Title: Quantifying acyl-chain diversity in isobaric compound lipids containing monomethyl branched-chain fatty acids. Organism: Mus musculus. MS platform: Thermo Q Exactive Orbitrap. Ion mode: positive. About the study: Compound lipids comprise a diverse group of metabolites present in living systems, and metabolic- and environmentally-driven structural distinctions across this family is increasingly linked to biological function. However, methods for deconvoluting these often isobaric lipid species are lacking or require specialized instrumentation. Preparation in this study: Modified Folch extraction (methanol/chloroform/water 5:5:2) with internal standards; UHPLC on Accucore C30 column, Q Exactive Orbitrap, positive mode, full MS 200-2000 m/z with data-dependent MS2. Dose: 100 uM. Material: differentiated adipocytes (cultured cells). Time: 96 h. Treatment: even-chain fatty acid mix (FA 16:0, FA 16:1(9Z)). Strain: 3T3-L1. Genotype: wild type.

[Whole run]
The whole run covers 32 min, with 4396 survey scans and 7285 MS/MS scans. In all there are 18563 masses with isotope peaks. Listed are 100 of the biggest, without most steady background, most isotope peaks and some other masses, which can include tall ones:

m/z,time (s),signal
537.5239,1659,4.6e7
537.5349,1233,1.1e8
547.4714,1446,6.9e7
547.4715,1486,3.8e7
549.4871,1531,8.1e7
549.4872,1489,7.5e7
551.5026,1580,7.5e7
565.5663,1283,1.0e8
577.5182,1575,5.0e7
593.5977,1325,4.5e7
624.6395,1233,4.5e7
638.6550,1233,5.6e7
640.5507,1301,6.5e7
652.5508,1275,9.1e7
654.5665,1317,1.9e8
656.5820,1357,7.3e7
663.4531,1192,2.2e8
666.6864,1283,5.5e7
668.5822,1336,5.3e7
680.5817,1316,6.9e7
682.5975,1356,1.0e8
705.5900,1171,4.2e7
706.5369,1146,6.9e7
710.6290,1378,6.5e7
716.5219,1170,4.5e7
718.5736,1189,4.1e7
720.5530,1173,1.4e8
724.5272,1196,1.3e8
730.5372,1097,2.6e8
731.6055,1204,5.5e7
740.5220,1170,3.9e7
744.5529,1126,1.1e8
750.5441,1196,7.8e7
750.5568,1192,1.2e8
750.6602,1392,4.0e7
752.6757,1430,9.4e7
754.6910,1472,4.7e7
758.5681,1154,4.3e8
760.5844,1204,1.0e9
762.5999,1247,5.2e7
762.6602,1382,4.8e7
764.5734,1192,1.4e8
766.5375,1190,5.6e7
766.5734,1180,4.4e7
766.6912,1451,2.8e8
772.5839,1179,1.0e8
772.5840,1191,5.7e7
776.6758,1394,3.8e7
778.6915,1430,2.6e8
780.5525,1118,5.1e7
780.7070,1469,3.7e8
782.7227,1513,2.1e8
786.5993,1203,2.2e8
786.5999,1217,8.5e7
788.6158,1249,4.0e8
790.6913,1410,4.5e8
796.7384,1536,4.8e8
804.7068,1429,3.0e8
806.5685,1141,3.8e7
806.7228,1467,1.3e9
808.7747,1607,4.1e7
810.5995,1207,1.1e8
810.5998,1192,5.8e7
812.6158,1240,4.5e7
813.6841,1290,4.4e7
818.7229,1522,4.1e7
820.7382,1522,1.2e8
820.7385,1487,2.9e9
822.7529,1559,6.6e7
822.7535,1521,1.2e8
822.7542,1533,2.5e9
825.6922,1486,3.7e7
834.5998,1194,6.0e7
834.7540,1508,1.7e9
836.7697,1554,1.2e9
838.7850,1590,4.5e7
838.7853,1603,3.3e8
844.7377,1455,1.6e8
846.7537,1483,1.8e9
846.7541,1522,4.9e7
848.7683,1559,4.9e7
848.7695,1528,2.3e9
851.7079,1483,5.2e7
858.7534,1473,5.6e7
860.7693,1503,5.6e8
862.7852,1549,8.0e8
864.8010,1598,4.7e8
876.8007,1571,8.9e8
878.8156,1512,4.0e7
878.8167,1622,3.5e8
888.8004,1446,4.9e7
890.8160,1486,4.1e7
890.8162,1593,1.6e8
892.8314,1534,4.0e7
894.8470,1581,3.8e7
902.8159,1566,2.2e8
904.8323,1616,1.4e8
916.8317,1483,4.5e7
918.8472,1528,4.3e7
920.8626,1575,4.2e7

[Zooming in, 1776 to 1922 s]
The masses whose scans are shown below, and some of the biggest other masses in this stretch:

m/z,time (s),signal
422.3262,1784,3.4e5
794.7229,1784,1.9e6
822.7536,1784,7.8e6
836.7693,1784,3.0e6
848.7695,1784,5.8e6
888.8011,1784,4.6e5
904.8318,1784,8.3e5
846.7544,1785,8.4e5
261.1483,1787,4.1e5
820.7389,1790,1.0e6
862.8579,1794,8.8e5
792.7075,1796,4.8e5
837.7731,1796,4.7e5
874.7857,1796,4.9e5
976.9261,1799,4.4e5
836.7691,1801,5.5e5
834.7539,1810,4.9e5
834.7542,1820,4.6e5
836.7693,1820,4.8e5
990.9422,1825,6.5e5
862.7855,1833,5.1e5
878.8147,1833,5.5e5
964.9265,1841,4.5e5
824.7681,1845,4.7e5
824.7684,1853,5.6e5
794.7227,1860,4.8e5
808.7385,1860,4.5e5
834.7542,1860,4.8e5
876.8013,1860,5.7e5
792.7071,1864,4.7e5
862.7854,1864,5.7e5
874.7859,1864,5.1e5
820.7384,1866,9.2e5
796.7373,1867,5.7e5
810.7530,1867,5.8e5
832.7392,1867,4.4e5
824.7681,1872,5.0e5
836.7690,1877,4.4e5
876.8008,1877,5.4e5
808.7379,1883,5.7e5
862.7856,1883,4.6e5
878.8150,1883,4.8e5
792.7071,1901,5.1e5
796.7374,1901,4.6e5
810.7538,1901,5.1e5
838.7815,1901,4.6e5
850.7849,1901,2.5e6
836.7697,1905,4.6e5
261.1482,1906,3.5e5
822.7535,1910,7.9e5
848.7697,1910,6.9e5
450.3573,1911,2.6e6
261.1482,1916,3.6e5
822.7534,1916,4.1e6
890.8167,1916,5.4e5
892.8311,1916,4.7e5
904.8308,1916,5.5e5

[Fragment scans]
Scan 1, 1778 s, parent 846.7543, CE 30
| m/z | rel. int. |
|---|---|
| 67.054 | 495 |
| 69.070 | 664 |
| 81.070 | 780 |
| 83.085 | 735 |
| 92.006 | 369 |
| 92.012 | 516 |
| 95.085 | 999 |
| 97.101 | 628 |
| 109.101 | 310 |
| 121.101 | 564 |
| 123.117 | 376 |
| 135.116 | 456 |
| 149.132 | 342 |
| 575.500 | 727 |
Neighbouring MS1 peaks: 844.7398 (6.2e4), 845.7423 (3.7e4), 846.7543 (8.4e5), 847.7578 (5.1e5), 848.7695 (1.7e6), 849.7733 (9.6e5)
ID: Ion formula C53H100NO6+; adduct and structure open.
Peak formulas, by exact mass:
m/z 575.500 C37H67O4+
m/z 149.132 C11H17+
m/z 135.116 C10H15+
m/z 123.117 C9H15+
m/z 121.101 C9H13+
m/z 109.101 C8H13+
m/z 97.101 C7H13+
m/z 95.085 C7H11+
m/z 83.085 C6H11+
m/z 81.070 C6H9+
m/z 69.070 C5H9+
m/z 67.054 C5H7+

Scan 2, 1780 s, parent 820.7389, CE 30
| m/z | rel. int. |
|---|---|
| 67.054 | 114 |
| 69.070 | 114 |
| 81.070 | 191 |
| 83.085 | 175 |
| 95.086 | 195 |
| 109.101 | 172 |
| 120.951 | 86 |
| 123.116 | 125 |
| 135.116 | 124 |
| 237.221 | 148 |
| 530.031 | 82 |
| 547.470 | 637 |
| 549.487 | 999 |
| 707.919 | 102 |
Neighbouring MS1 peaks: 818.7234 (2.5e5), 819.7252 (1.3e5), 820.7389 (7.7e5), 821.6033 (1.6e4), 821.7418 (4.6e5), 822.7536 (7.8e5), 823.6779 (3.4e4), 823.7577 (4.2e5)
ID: [M+NH4]+ of TG 48:2, C51H94O6 (rule-based lipid annotation).
Peak formulas, by exact mass:
m/z 549.487 C35H65O4+
m/z 547.470 C35H63O4+
m/z 237.221 C16H29O+
m/z 135.116 C10H15+
m/z 123.116 C9H15+
m/z 109.101 C8H13+
m/z 95.086 C7H11+
m/z 83.085 C6H11+
m/z 81.070 C6H9+
m/z 69.070 C5H9+
m/z 67.054 C5H7+

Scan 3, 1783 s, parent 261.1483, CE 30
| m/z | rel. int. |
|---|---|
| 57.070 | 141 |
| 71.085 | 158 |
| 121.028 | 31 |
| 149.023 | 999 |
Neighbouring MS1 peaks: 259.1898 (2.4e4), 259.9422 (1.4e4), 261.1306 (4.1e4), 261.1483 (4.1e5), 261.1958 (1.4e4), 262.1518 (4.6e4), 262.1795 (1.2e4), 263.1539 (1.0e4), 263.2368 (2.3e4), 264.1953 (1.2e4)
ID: Ion formula C16H21O3+; adduct and structure open. Class: Benzene and substituted derivatives.
Peak formulas, by exact mass:
m/z 149.023 C8H5O3+ (C8H16 lost)
m/z 71.085 C5H11+ (C11H10O3 lost)
m/z 57.070 C4H9+

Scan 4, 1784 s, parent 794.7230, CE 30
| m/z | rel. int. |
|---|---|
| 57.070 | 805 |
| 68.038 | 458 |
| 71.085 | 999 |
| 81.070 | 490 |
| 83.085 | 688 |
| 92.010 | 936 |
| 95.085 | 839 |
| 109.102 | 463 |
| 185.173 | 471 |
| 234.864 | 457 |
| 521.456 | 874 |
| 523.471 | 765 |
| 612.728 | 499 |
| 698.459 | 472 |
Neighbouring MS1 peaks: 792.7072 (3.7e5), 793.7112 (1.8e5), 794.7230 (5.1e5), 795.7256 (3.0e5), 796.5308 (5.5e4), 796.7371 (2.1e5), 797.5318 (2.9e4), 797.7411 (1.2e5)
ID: Tentative composition C49H96NO6+.
Peak formulas, by exact mass:
m/z 523.471 C33H63O4+
m/z 521.456 C33H61O4+
m/z 109.102 C8H13+
m/z 95.085 C7H11+
m/z 83.085 C6H11+
m/z 81.070 C6H9+
m/z 71.085 C5H11+
m/z 57.070 C4H9+

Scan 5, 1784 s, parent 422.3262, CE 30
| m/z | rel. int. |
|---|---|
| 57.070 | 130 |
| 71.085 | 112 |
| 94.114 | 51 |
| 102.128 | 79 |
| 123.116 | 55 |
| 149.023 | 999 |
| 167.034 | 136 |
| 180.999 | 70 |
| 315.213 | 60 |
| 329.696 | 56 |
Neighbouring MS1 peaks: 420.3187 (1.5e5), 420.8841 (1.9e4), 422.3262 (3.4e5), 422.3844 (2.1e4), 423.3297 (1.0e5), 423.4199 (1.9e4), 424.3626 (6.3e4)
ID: Ion C25H44NO4+, likely [M+NH4]+ of C25H40O4; structure open.
Peak formulas, by exact mass:
m/z 167.034 C8H7O4+
m/z 149.023 C8H5O3+
m/z 123.116 C9H15+
m/z 71.085 C5H11+
m/z 57.070 C4H9+

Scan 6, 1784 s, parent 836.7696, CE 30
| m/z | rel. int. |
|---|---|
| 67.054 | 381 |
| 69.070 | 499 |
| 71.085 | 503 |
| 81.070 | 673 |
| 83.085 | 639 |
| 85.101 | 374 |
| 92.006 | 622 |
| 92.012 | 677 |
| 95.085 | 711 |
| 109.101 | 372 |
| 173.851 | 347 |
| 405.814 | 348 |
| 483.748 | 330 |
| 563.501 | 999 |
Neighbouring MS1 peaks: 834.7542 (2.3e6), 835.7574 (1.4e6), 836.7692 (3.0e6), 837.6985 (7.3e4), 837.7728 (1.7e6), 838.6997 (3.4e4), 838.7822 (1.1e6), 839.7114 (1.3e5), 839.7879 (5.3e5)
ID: Ion formula C52H102NO6+; adduct and structure open.
Peak formulas, by exact mass:
m/z 563.501 C36H67O4+
m/z 109.101 C8H13+
m/z 95.085 C7H11+
m/z 85.101 C6H13+
m/z 83.085 C6H11+
m/z 81.070 C6H9+
m/z 71.085 C5H11+
m/z 69.070 C5H9+
m/z 67.054 C5H7+

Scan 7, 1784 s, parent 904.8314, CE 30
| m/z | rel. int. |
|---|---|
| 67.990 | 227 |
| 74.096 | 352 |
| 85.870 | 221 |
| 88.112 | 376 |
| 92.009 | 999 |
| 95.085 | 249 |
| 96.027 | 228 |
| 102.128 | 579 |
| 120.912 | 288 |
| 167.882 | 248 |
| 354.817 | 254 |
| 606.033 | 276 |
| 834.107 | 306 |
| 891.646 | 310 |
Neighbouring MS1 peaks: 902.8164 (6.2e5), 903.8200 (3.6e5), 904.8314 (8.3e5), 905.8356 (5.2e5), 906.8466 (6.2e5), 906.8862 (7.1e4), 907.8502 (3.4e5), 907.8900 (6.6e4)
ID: Ion formula C57H110NO6+; adduct and structure open.
Peak formulas, by exact mass:
m/z 95.085 C7H11+
m/z 67.990 C3O2+•

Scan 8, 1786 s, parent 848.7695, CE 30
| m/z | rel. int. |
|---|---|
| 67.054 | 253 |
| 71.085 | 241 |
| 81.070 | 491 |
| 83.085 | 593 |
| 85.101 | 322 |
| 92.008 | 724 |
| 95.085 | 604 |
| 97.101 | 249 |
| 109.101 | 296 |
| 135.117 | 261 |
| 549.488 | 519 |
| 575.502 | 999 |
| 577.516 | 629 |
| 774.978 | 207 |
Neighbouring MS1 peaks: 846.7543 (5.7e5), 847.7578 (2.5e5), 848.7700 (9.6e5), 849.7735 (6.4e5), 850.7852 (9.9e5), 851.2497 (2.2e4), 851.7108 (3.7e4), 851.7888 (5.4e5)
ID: triacylglycerol; TG 50:2; C53H98O6; [M+NH4]+.
Peak formulas, by exact mass:
m/z 577.516 C37H69O4+
m/z 575.502 C37H67O4+
m/z 135.117 C10H15+
m/z 109.101 C8H13+
m/z 97.101 C7H13+
m/z 95.085 C7H11+
m/z 85.101 C6H13+
m/z 83.085 C6H11+
m/z 81.070 C6H9+
m/z 71.085 C5H11+
m/z 67.054 C5H7+

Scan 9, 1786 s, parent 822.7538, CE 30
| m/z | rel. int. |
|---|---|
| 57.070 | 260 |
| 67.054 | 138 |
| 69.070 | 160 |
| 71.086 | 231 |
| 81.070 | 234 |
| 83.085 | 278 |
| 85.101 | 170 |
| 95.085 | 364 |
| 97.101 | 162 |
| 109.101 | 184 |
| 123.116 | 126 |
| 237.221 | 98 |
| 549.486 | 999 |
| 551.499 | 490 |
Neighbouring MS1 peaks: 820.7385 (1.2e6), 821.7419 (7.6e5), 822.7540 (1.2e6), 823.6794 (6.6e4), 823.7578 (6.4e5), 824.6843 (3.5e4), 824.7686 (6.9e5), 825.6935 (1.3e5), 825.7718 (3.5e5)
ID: [M+NH4]+ of TG 48:1, C51H96O6 (rule-based lipid annotation).
Peak formulas, by exact mass:
m/z 549.486 C35H65O4+
m/z 237.221 C16H29O+
m/z 123.116 C9H15+
m/z 109.101 C8H13+
m/z 97.101 C7H13+
m/z 95.085 C7H11+
m/z 85.101 C6H13+
m/z 83.085 C6H11+
m/z 81.070 C6H9+
m/z 71.086 C5H11+
m/z 69.070 C5H9+
m/z 67.054 C5H7+
m/z 57.070 C4H9+

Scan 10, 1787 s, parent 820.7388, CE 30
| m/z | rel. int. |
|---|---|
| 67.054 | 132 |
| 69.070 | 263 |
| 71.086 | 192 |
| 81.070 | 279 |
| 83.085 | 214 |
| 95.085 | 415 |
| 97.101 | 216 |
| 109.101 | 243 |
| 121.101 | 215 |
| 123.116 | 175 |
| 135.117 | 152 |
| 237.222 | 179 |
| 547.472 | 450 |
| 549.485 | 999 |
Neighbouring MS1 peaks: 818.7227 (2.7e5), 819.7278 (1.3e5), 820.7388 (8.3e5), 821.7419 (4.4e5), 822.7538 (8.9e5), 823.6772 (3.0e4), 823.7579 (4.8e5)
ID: Lipid: TG 48:2 (C51H94O6, [M+NH4]+).
Peak formulas, by exact mass:
m/z 549.485 C35H65O4+
m/z 547.472 C35H63O4+
m/z 237.222 C16H29O+
m/z 135.117 C10H15+
m/z 123.116 C9H15+
m/z 121.101 C9H13+
m/z 109.101 C8H13+
m/z 97.101 C7H13+
m/z 95.085 C7H11+
m/z 83.085 C6H11+
m/z 81.070 C6H9+
m/z 71.086 C5H11+
m/z 69.070 C5H9+
m/z 67.054 C5H7+

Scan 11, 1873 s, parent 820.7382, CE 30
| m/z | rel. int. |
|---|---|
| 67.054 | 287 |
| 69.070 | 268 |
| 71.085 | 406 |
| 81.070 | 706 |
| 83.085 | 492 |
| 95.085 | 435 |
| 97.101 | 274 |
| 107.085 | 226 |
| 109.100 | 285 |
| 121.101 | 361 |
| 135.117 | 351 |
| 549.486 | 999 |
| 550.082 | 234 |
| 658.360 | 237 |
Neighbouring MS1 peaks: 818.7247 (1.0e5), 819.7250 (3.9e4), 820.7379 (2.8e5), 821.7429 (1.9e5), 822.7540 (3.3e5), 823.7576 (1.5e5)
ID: Tentative composition C51H98NO6+.
Peak formulas, by exact mass:
m/z 549.486 C35H65O4+
m/z 135.117 C10H15+
m/z 121.101 C9H13+
m/z 109.100 C8H13+
m/z 107.085 C8H11+
m/z 97.101 C7H13+
m/z 95.085 C7H11+
m/z 83.085 C6H11+
m/z 81.070 C6H9+
m/z 71.085 C5H11+
m/z 69.070 C5H9+
m/z 67.054 C5H7+

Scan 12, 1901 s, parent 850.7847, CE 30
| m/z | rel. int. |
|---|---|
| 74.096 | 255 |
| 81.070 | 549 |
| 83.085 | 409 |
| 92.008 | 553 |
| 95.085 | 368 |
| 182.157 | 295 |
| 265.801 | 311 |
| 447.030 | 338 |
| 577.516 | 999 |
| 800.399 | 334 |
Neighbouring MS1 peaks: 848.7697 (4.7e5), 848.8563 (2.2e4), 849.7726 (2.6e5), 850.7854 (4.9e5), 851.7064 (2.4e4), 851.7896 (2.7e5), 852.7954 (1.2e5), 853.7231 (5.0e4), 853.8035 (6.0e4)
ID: Ion formula C53H104NO6+; adduct and structure open.
Peak formulas, by exact mass:
m/z 577.516 C37H69O4+
m/z 95.085 C7H11+
m/z 83.085 C6H11+
m/z 81.070 C6H9+

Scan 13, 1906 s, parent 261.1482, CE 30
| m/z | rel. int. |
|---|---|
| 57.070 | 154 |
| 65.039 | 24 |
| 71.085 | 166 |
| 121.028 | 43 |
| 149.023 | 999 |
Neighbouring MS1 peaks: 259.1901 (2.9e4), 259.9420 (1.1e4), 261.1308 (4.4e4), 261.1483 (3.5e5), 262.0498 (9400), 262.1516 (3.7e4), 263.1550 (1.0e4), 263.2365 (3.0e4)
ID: Ion formula C16H21O3+; adduct and structure open.
Peak formulas, by exact mass:
m/z 149.023 C8H5O3+ (C8H16 lost)
m/z 121.028 C7H5O2+ (C9H16O lost)
m/z 71.085 C5H11+ (C11H10O3 lost)
m/z 57.070 C4H9+

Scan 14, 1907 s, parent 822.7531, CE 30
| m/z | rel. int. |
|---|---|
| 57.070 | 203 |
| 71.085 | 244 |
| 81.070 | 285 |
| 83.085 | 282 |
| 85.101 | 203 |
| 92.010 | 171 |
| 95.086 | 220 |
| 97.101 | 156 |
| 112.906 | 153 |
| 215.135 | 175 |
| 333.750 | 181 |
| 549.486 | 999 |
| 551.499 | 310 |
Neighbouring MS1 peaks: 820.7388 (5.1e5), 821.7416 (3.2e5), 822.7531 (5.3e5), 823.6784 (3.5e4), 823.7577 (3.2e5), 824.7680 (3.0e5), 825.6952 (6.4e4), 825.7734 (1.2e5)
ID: triacylglycerol; TG 48:1; C51H96O6; [M+NH4]+.
Peak formulas, by exact mass:
m/z 549.486 C35H65O4+
m/z 97.101 C7H13+
m/z 95.086 C7H11+
m/z 85.101 C6H13+
m/z 83.085 C6H11+
m/z 81.070 C6H9+
m/z 71.085 C5H11+
m/z 57.070 C4H9+

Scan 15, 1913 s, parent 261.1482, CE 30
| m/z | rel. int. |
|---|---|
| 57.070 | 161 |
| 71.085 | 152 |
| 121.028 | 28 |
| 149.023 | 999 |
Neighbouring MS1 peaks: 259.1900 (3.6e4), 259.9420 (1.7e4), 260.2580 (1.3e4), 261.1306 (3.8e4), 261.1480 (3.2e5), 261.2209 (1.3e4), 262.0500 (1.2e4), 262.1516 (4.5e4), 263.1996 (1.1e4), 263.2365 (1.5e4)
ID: Ion formula C16H21O3+; adduct and structure open. Class: Benzene and substituted derivatives.
Peak formulas, by exact mass:
m/z 149.023 C8H5O3+ (C8H16 lost)
m/z 71.085 C5H11+ (C11H10O3 lost)
m/z 57.070 C4H9+

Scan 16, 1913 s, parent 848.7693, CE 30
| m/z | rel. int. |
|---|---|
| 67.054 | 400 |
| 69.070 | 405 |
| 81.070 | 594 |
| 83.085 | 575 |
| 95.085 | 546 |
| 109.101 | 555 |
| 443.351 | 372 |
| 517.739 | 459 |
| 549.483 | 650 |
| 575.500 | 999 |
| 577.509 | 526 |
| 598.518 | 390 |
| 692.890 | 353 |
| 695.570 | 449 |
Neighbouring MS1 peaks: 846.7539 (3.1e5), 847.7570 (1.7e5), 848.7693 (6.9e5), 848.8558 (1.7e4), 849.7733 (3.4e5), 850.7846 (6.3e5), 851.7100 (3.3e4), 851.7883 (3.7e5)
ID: Ion C53H102NO6+, likely [M+NH4]+ of C53H98O6; structure open. Class: Glycerolipids.
Peak formulas, by exact mass:
m/z 575.500 C37H67O4+
m/z 443.351 C29H47O3+
m/z 109.101 C8H13+
m/z 95.085 C7H11+
m/z 83.085 C6H11+
m/z 81.070 C6H9+
m/z 69.070 C5H9+
m/z 67.054 C5H7+

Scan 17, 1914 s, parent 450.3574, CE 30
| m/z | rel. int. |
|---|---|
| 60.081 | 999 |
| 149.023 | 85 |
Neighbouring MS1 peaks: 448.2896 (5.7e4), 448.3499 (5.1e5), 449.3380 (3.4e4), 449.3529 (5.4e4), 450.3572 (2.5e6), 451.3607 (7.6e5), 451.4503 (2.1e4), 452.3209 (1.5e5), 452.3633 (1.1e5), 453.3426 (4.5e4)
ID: Ion formula C27H48NO4+; adduct and structure open.
Peak formulas, by exact mass:
m/z 149.023 C8H5O3+
m/z 60.081 C3H10N+

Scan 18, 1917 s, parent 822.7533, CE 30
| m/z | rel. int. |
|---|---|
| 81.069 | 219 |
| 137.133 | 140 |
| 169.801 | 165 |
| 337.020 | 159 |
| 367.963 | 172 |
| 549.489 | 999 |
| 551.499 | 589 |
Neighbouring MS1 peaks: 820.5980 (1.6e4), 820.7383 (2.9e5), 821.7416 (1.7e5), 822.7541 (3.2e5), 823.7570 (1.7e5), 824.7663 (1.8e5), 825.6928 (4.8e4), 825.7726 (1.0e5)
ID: triacylglycerol; TG 48:1; C51H96O6; [M+NH4]+.
Peak formulas, by exact mass:
m/z 81.069 C6H9+

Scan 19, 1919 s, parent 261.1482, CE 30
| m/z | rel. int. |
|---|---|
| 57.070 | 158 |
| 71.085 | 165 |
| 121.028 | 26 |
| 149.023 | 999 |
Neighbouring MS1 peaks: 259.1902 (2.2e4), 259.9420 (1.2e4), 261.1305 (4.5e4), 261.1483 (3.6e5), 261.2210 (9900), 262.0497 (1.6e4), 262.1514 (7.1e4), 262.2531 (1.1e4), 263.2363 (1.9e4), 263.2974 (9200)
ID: Ion formula C16H21O3+; adduct and structure open.
Peak formulas, by exact mass:
m/z 149.023 C8H5O3+ (C8H16 lost)
m/z 71.085 C5H11+ (C11H10O3 lost)
m/z 57.070 C4H9+

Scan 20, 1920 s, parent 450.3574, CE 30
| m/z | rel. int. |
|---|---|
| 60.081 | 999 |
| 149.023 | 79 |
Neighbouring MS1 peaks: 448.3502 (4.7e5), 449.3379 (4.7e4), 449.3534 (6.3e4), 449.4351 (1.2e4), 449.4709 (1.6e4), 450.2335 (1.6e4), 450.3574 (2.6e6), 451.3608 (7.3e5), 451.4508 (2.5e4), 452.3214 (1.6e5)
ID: Ion formula C27H48NO4+; adduct and structure open.
Peak formulas, by exact mass:
m/z 149.023 C8H5O3+
m/z 60.081 C3H10N+

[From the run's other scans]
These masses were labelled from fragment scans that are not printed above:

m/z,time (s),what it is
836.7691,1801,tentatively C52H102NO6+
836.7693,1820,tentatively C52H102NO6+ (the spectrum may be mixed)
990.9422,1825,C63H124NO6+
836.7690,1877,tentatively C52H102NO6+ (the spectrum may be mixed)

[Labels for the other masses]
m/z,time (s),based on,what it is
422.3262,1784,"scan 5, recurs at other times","probably C25H40O4 [M+NH4]+ (perhaps background, or a peak's tail)"
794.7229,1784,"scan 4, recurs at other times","tentatively C49H96NO6+ (perhaps background, or a peak's tail)"
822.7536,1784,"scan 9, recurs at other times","TG 48:1, C51H96O6 [M+NH4]+ (perhaps background, or a peak's tail)"
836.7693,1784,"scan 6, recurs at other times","C52H102NO6+ (perhaps background, or a peak's tail)"
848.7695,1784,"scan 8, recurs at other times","TG 50:2, C53H98O6 [M+NH4]+ (perhaps background, or a peak's tail)"
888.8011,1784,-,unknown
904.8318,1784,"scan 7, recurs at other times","C57H110NO6+ (perhaps background, or a peak's tail)"
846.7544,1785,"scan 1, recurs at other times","C53H100NO6+ (perhaps background, or a peak's tail)"
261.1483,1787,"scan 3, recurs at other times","C16H21O3+ (perhaps background, or a peak's tail)"
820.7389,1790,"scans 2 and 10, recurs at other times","TG 48:2, C51H94O6 [M+NH4]+ (perhaps background, or a peak's tail)"
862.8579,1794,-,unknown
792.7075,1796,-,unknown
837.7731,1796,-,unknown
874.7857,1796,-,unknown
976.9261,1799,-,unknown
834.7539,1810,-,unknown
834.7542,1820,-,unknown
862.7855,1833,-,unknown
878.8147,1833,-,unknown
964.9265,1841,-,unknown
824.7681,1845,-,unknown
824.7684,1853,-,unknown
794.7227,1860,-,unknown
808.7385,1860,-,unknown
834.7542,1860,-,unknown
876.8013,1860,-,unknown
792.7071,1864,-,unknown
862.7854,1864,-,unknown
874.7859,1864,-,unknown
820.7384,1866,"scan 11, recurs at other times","tentatively C51H98NO6+ (perhaps background, or a peak's tail)"
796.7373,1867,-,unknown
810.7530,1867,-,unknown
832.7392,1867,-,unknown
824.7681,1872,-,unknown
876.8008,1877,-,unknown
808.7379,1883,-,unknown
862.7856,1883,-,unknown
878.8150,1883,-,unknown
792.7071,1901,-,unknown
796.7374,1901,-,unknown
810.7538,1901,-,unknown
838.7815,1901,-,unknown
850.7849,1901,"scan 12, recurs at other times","C53H104NO6+ (perhaps background, or a peak's tail)"
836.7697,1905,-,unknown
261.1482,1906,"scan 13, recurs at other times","C16H21O3+ (perhaps background, or a peak's tail)"
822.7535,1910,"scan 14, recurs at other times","TG 48:1, C51H96O6 [M+NH4]+ (perhaps background, or a peak's tail)"
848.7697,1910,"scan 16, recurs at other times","probably C53H98O6 [M+NH4]+ (perhaps background, or a peak's tail)"
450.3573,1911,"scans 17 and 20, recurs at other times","C27H48NO4+ (perhaps background, or a peak's tail)"
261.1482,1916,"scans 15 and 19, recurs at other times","C16H21O3+ (perhaps background, or a peak's tail)"
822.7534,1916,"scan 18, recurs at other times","TG 48:1, C51H96O6 [M+NH4]+ (perhaps background, or a peak's tail)"
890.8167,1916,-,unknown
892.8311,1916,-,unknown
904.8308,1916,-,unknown